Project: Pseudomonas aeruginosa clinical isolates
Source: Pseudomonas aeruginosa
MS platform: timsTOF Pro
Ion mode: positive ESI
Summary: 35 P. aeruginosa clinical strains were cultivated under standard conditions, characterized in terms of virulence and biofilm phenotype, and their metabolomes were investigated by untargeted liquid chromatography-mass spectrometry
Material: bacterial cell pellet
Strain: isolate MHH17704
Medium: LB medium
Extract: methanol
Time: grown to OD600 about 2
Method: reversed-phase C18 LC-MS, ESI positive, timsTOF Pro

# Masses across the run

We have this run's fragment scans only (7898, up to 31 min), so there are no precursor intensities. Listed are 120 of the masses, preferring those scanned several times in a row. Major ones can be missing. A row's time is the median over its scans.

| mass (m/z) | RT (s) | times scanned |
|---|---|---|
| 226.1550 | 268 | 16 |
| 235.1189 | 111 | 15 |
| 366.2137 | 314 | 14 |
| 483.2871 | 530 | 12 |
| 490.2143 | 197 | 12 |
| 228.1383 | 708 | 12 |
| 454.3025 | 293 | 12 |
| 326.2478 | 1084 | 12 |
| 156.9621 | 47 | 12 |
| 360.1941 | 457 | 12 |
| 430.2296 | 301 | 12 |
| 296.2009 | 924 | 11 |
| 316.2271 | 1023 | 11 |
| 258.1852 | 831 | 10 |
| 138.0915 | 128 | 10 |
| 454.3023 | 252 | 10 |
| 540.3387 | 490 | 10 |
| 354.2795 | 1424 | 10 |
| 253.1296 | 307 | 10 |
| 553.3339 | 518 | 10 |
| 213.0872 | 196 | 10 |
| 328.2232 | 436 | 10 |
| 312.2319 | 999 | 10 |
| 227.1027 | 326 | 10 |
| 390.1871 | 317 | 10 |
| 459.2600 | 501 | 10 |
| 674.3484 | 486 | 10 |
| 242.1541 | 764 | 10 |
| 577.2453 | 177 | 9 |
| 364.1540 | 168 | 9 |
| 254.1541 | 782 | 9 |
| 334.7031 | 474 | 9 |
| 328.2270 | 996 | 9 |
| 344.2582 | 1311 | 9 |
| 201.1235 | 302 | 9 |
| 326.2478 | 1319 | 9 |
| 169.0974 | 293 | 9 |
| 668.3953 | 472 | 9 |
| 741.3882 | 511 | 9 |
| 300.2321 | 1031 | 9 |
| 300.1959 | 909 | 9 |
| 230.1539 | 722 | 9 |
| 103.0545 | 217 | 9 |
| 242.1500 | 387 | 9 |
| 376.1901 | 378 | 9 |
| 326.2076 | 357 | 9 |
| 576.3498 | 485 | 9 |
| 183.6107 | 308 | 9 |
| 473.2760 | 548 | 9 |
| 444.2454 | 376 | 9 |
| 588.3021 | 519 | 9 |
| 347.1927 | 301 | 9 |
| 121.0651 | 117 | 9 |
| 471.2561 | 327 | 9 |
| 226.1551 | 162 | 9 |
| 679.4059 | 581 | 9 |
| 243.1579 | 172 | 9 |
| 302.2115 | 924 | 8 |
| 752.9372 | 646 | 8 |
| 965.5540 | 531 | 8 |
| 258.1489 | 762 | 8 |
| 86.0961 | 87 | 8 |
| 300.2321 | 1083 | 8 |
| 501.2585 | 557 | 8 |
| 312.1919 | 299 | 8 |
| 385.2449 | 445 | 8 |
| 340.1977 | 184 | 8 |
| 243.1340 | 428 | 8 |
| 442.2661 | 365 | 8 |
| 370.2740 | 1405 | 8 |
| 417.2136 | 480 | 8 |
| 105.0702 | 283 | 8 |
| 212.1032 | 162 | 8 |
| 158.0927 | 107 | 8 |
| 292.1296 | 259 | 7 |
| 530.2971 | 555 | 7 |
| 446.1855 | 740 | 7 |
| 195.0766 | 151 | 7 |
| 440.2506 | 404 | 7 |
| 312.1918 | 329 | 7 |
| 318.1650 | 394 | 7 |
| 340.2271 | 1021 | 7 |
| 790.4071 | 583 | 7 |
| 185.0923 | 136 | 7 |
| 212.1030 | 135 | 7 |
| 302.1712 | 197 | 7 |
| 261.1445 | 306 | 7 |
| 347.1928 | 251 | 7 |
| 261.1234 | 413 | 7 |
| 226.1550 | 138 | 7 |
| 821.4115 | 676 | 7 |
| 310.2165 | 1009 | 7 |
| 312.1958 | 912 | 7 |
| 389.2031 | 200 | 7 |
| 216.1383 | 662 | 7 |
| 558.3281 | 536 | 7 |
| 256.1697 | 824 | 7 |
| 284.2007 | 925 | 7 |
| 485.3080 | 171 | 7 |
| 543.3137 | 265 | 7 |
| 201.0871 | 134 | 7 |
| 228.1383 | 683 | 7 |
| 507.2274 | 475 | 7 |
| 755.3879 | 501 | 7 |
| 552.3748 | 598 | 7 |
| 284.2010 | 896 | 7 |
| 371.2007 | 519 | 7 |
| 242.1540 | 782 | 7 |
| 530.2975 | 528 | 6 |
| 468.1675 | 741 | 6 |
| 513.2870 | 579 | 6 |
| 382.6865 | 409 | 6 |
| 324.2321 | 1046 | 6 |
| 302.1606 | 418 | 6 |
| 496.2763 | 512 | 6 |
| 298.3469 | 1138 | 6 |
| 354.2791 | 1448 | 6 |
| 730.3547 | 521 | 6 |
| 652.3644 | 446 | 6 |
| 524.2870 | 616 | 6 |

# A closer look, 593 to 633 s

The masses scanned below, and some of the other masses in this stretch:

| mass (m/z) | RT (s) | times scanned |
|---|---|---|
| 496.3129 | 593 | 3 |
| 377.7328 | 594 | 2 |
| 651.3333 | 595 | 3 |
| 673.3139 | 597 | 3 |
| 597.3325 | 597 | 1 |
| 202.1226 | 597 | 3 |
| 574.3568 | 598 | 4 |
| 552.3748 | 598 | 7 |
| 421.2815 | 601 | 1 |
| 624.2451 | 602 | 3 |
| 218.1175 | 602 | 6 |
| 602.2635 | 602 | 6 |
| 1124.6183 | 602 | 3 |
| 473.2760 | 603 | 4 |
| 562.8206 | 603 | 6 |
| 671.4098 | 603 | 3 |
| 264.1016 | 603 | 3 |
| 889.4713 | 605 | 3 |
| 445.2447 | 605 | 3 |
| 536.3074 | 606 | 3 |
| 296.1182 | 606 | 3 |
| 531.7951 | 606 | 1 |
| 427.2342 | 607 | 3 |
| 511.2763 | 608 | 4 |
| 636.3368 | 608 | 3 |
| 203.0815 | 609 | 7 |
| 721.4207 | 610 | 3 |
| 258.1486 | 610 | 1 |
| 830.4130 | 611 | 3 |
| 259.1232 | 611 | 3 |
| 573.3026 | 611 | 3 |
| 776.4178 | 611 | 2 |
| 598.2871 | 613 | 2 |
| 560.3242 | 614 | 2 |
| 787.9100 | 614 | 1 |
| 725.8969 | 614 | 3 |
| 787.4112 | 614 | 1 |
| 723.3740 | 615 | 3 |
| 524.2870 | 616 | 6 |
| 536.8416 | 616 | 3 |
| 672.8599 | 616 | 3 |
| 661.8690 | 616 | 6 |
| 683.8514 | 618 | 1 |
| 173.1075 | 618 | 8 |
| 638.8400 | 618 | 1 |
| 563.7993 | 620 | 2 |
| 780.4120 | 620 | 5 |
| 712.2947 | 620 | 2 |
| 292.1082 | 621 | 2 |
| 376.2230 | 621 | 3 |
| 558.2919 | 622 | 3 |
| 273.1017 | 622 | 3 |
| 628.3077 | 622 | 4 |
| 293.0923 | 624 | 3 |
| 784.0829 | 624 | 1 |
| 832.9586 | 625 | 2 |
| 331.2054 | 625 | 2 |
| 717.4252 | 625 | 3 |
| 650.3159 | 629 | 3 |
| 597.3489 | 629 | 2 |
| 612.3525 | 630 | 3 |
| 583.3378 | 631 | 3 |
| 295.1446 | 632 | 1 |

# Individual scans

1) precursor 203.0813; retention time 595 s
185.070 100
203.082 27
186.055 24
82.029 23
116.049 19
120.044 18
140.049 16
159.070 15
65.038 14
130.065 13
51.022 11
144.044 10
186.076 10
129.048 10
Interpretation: Likely formula C11H10N2O2 ([M+H]+, ion C11H11N2O2+).
Candidates for C11H10N2O2 [M+H]+, with the chance of each: Vasicinone, O=c1c2ccccc2nc2n1CCC2O (0.31); something else (0.69)
Assigned peaks: 65.038 C5H5+; 82.029 C4H4NO+; 116.049 C8H6N+; 120.044 C7H6NO+; 130.065 C9H8N+; 140.049 C10H6N+; 144.044 C9H6NO+; 185.070 C11H9N2O+; 186.055 C11H8NO2+; 203.082 C11H11N2O2+ precursor

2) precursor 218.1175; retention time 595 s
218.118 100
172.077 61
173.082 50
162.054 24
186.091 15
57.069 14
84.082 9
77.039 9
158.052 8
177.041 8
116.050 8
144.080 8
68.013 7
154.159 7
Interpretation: The ion is C13H16NO2+.
Assigned peaks: 57.069 C4H9+; 68.013 C3H2NO+; 77.039 C6H5+; 84.082 C5H10N+; 116.050 C8H6N+; 172.077 C11H10NO+; 186.091 C12H12NO+; 218.118 C13H16NO2+ precursor

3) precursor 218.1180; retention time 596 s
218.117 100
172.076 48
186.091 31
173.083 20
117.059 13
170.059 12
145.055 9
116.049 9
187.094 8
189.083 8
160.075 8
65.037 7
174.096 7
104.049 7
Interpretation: Tentative composition C13H16NO2+.
Assigned peaks: 104.049 C7H6N+; 116.049 C8H6N+; 160.075 C10H10NO+; 172.076 C11H10NO+; 173.083 C11H11NO+•; 186.091 C12H12NO+; 218.117 C13H16NO2+ precursor

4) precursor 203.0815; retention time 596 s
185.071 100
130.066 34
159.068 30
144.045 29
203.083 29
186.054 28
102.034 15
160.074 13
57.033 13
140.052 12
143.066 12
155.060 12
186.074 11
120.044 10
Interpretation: Likely formula C11H10N2O2 ([M+H]+, ion C11H11N2O2+).
Candidates for C11H10N2O2 [M+H]+, with the chance of each: Vasicinone, O=c1c2ccccc2nc2n1CCC2O (0.25); something else (0.75)
Assigned peaks: 57.033 C3H5O+; 102.034 C7H4N+; 120.044 C7H6NO+; 130.066 C9H8N+; 144.045 C9H6NO+; 155.060 C10H7N2+; 159.068 C10H9NO+•; 185.071 C11H9N2O+; 186.054 C11H8NO2+; 203.083 C11H11N2O2+ precursor

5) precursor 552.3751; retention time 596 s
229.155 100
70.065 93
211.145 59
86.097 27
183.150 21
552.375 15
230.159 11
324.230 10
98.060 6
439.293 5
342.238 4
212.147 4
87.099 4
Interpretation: Likely formula C28H49N5O6 ([M+H]+, ion C28H50N5O6+).
Candidates for C28H49N5O6 [M+H]+, with the chance of each: CC(C)CC(N)C(=O)N1CCCC1C(=O)NC(CC(C)C)C(=O)N1CCCC1C(=O)NC(CC(C)C)C(=O)O (0.23); CCC(C)C(N)C(=O)N1CCCC1C(=O)NC(C(=O)N1CCCC1C(=O)NC(C(=O)O)C(C)CC)C(C)CC (in silico) (0.08); something else (0.69)
Assigned peaks: 70.065 C4H8N+; 86.097 C5H12N+; 98.060 C5H8NO+; 183.150 C10H19N2O+; 211.145 C11H19N2O2+; 229.155 C11H21N2O3+; 439.293 C22H39N4O5+; 552.375 C28H50N5O6+ precursor

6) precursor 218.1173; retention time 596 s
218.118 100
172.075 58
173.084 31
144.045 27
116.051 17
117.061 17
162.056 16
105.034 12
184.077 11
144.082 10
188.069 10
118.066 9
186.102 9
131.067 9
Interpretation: Likely formula C13H15NO2 ([M+H]+, ion C13H16NO2+).
Assigned peaks: 105.034 C7H5O+; 118.066 C8H8N+; 144.045 C9H6NO+; 162.056 C9H8NO2+; 172.075 C11H10NO+; 173.084 C11H11NO+•; 218.118 C13H16NO2+ precursor

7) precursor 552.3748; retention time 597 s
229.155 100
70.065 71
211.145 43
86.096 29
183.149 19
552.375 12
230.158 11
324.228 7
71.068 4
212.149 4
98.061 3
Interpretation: Likely formula C28H49N5O6 ([M+H]+, ion C28H50N5O6+).
Candidates for C28H49N5O6 [M+H]+, with the chance of each: CC(C)CC(N)C(=O)N1CCCC1C(=O)NC(CC(C)C)C(=O)N1CCCC1C(=O)NC(CC(C)C)C(=O)O (0.23); CCC(C)C(N)C(=O)N1CCCC1C(=O)NC(C(=O)N1CCCC1C(=O)NC(C(=O)O)C(C)CC)C(C)CC (in silico) (0.08); something else (0.69)
Assigned peaks: 70.065 C4H8N+; 86.096 C5H12N+; 183.149 C10H19N2O+; 211.145 C11H19N2O2+; 229.155 C11H21N2O3+; 324.228 C17H30N3O3+; 552.375 C28H50N5O6+ precursor

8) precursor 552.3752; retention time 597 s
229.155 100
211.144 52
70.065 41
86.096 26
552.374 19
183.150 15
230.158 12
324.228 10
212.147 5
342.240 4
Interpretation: Likely formula C28H49N5O6 ([M+H]+, ion C28H50N5O6+). Class: Carboxylic acids and derivatives.
Candidates for C28H49N5O6 [M+H]+, with the chance of each: CC(C)CC(N)C(=O)N1CCCC1C(=O)NC(CC(C)C)C(=O)N1CCCC1C(=O)NC(CC(C)C)C(=O)O (0.33); CCC(C)C(N)C(=O)N1CCCC1C(=O)NC(C(=O)N1CCCC1C(=O)NC(C(=O)O)C(C)CC)C(C)CC (in silico) (0.10); something else (0.57)
Assigned peaks: 70.065 C4H8N+; 86.096 C5H12N+; 183.150 C10H19N2O+; 211.144 C11H19N2O2+; 229.155 C11H21N2O3+; 324.228 C17H30N3O3+; 342.240 C17H32N3O4+; 552.374 C28H50N5O6+ precursor

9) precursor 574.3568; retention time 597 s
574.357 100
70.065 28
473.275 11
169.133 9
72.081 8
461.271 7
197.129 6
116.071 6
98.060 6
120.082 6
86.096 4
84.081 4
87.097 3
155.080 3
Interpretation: Appears at about the same time as scan 5, and the two masses fit one molecule, C28H49N5O6, as [M+H]+ there and [M+Na]+ here. So this ion is probably C28H49N5NaO6+.
Assigned peaks: 70.065 C4H8N+; 72.081 C4H10N+; 84.081 C5H10N+; 86.096 C5H12N+; 98.060 C5H8NO+; 116.071 C5H10NO2+; 155.080 C5H12N2NaO2+; 169.133 C9H17N2O+; 197.129 C10H17N2O2+; 574.357 C28H49N5NaO6+ precursor

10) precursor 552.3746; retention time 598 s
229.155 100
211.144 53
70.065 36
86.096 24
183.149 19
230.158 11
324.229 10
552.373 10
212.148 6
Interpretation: Likely formula C28H49N5O6 ([M+H]+, ion C28H50N5O6+).
Candidates for C28H49N5O6 [M+H]+, with the chance of each: CC(C)CC(N)C(=O)N1CCCC1C(=O)NC(CC(C)C)C(=O)N1CCCC1C(=O)NC(CC(C)C)C(=O)O (0.33); CCC(C)C(N)C(=O)N1CCCC1C(=O)NC(C(=O)N1CCCC1C(=O)NC(C(=O)O)C(C)CC)C(C)CC (in silico) (0.10); something else (0.57)
Assigned peaks: 70.065 C4H8N+; 86.096 C5H12N+; 183.149 C10H19N2O+; 211.144 C11H19N2O2+; 229.155 C11H21N2O3+; 324.229 C17H30N3O3+; 552.373 C28H50N5O6+ precursor

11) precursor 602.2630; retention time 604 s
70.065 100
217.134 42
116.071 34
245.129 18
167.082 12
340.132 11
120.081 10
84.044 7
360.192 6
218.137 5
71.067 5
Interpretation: Likely formula C29H39N5O7S ([M+H]+, ion C29H40N5O7S+). Class: Polypeptides.
Candidates for C29H39N5O7S [M+H]+, with the chance of each: CSCCC(NC(=O)C1CCC(=O)N1)C(=O)N1CCCC1C(=O)NC(Cc1ccccc1)C(=O)N1CCCC1C(=O)O (in silico) (0.21); something else (0.79)
Assigned peaks: 70.065 C4H8N+; 84.044 C4H6NO+; 116.071 C5H10NO2+; 120.081 C8H10N+; 167.082 C8H11N2O2+; 217.134 C13H17N2O+; 245.129 C14H17N2O2+; 340.132 C15H22N3O4S+

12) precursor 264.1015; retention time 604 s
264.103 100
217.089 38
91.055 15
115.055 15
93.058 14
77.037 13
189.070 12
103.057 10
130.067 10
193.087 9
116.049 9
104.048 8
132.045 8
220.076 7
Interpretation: Tentative composition C17H14NO2+.

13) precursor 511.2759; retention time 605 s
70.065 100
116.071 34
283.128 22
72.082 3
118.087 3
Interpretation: Likely formula C24H38N4O8 ([M+H]+, ion C24H39N4O8+).
Assigned peaks: 70.065 C4H8N+; 116.071 C5H10NO2+; 283.128 C13H19N2O5+

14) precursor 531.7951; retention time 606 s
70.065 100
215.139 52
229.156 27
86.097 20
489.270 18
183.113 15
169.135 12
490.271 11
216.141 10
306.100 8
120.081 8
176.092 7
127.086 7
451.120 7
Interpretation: Small ions: 120.081 C8H10N+, 86.097 C5H12N+.

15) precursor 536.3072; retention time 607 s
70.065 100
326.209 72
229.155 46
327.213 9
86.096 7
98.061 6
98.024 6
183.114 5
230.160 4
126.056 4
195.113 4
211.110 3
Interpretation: Likely formula C26H41N5O7 ([M+H]+, ion C26H42N5O7+). Class: Polypeptides.
Candidates for C26H41N5O7 [M+H]+, with the chance of each: CC(C)CC(NC(=O)C1CCCN1C(=O)C1CCCN1C(=O)C(NC(=O)C1CCC(=O)N1)C(C)C)C(=O)O (in silico) (0.08); CCC(C)C(NC(=O)C1CCCN1C(=O)C1CCCN1C(=O)C(NC(=O)C1CCC(=O)N1)C(C)C)C(=O)O (in silico) (0.05); something else (0.87)
Assigned peaks: 70.065 C4H8N+; 86.096 C5H12N+; 98.024 C4H4NO2+; 98.061 C5H8NO+; 183.114 C9H15N2O2+; 229.155 C11H21N2O3+; 326.209 C16H28N3O4+

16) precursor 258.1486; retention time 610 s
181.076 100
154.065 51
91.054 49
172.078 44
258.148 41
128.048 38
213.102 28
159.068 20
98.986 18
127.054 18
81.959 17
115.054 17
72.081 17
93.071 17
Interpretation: Likely formula C16H19NO2 ([M+H]+, ion C16H20NO2+). Much of the strong signal is not assigned to this ion.

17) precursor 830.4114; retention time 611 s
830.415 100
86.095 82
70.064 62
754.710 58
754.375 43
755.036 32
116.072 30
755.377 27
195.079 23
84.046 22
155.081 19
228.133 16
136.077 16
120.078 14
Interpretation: Unknown.

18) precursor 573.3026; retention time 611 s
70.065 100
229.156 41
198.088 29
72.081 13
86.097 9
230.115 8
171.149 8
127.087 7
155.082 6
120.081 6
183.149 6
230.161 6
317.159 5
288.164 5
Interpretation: Likely formula C28H40N6O7 ([M+H]+, ion C28H41N6O7+).
Assigned peaks: 70.065 C4H8N+; 72.081 C4H10N+; 86.097 C5H12N+; 120.081 C8H10N+; 127.087 C6H11N2O+; 155.082 C7H11N2O2+; 171.149 C9H19N2O+; 183.149 C10H19N2O+; 198.088 C8H12N3O3+; 229.156 C11H21N2O3+; 230.115 C9H16N3O4+

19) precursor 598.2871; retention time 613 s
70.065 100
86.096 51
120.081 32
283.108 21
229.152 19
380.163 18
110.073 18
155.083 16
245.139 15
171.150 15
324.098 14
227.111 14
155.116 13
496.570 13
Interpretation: Tentative composition C30H40N5O8+.
Assigned peaks: 70.065 C4H8N+; 86.096 C5H12N+; 120.081 C8H10N+; 171.150 C9H19N2O+; 245.139 C12H21O5+; 283.108 C16H15N2O3+; 324.098 C17H14N3O4+; 380.163 C23H24O5+•

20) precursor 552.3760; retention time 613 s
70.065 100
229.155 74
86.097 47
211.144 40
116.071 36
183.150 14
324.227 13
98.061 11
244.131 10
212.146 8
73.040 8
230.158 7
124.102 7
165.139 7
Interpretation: Likely formula C28H49N5O6 ([M+H]+, ion C28H50N5O6+).
Candidates for C28H49N5O6 [M+H]+, with the chance of each: CC(C)CC(N)C(=O)N1CCCC1C(=O)NC(CC(C)C)C(=O)N1CCCC1C(=O)NC(CC(C)C)C(=O)O (0.22); CCC(C)C(N)C(=O)N1CCCC1C(=O)NC(C(=O)N1CCCC1C(=O)NC(C(=O)O)C(C)CC)C(C)CC (in silico) (0.14); something else (0.64)
Assigned peaks: 70.065 C4H8N+; 73.040 C2H5N2O+; 86.097 C5H12N+; 98.061 C5H8NO+; 116.071 C5H10NO2+; 165.139 C10H17N2+; 183.150 C10H19N2O+; 211.144 C11H19N2O2+; 229.155 C11H21N2O3+

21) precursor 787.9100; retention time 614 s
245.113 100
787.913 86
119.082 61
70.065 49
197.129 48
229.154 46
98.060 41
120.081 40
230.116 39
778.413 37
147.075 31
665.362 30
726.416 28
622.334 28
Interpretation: Small ions: 120.081 C8H10N+, 119.082 C4H11N2O2+, 70.065 C4H8N+.

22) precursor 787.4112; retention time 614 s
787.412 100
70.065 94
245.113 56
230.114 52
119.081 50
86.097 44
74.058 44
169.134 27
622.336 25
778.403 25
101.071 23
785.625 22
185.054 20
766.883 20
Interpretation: Small ions: 169.134 C9H17N2O+, 119.081 C4H11N2O2+, 101.071 C4H9N2O+, 86.097 C5H12N+.

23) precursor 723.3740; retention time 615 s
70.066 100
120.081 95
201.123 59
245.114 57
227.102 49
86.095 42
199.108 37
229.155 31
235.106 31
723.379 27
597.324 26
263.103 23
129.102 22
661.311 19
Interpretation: Small ions: 129.102 C6H13N2O+, 120.081 C8H10N+, 70.066 C4H8N+.

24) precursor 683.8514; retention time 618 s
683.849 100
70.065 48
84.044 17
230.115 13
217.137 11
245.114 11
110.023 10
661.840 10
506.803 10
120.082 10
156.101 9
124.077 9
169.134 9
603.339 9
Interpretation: Small ions: 169.134 C9H17N2O+, 84.044 C4H6NO+, 70.065 C4H8N+.

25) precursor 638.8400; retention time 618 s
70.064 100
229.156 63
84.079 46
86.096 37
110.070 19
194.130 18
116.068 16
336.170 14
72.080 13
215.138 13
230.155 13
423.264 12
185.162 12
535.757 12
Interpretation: Small ions: 86.096 C5H12N+.

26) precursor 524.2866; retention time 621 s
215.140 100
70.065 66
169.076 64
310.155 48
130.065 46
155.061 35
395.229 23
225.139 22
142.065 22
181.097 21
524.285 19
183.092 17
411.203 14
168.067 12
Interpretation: Small ions: 155.061 C10H7N2+, 130.065 C9H8N+, 70.065 C4H8N+.

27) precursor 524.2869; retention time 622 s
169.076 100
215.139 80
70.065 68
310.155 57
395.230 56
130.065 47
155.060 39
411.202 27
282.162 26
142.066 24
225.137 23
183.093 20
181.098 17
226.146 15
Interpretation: Small ions: 130.065 C9H8N+, 70.065 C4H8N+.

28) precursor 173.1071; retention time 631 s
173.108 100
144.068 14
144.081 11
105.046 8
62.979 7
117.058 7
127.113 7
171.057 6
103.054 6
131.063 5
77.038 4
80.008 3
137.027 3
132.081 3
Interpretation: The ion is C11H13N2+.
Assigned peaks: 77.038 C6H5+; 103.054 C8H7+; 117.058 C8H7N+•; 132.081 C9H10N+; 144.068 C9H8N2+•; 144.081 C10H10N+; 173.108 C11H13N2+ precursor

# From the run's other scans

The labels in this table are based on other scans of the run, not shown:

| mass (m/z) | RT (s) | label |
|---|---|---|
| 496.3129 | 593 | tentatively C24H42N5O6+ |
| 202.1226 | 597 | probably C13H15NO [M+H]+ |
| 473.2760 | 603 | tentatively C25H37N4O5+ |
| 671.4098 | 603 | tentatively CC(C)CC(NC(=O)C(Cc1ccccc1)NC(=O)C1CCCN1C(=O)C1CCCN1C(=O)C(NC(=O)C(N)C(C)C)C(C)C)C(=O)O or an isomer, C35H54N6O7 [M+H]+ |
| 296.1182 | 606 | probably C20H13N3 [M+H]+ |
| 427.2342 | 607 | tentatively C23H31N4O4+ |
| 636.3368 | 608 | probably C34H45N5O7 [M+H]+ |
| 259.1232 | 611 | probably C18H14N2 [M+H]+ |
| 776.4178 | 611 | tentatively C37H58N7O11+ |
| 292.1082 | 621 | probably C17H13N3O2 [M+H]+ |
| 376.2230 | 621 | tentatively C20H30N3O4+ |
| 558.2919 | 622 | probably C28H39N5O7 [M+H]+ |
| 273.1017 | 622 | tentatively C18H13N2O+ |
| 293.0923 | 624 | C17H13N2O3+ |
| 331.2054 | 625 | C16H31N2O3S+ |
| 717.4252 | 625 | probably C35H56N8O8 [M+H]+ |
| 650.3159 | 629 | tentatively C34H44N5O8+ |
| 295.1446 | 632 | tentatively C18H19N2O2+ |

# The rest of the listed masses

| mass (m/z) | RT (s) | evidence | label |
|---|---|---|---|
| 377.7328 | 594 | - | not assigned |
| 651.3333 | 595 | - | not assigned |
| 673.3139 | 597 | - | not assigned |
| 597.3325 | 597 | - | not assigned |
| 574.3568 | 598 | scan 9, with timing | probably [M+Na]+ of the molecule that gives 552.3748 (C28H49N5O6) |
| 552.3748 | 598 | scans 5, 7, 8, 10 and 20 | probably C28H49N5O6 [M+H]+ |
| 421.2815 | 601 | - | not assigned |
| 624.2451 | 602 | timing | probably [M+Na]+ of the molecule that gives 602.2635 (C29H39N5O7S) |
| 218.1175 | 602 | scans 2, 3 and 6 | probably C13H15NO2 [M+H]+ |
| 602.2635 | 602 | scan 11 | probably C29H39N5O7S [M+H]+ |
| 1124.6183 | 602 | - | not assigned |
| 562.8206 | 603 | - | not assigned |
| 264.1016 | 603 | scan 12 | tentatively C17H14NO2+ |
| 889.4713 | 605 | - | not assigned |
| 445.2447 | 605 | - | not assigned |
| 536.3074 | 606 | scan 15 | probably C26H41N5O7 [M+H]+ |
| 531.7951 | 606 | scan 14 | not assigned |
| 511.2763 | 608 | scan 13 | probably C24H38N4O8 [M+H]+ |
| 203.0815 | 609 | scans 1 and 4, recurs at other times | probably C11H10N2O2 [M+H]+ (perhaps background, or a peak's tail) |
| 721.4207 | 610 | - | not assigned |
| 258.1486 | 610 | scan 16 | probably C16H19NO2 [M+H]+ (the spectrum may be mixed) |
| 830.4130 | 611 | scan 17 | not assigned |
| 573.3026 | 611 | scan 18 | probably C28H40N6O7 [M+H]+ |
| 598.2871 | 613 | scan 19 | tentatively C30H40N5O8+ |
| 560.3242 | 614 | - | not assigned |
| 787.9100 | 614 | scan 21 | not assigned |
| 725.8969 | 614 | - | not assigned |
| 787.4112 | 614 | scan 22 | not assigned |
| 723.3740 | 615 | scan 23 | not assigned |
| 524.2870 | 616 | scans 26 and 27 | not assigned |
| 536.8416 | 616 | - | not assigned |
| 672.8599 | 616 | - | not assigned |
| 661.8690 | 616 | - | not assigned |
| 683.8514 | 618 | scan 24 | not assigned |
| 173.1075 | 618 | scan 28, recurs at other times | C11H13N2+ (perhaps background, or a peak's tail) |
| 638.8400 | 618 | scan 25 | not assigned |
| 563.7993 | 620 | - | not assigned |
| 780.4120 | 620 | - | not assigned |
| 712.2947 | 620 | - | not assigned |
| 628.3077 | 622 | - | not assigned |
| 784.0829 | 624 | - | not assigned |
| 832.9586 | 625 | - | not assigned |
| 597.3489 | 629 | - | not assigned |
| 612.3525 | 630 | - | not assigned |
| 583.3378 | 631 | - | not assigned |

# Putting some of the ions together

- At 598 s, 2 masses probably come from one molecule, C28H49N5O6: 552.3748 [M+H]+ and 574.3568 [M+Na]+.
- At 602 s, 2 masses probably come from one molecule, C29H39N5O7S: 602.2635 [M+H]+ and 624.2451 [M+Na]+.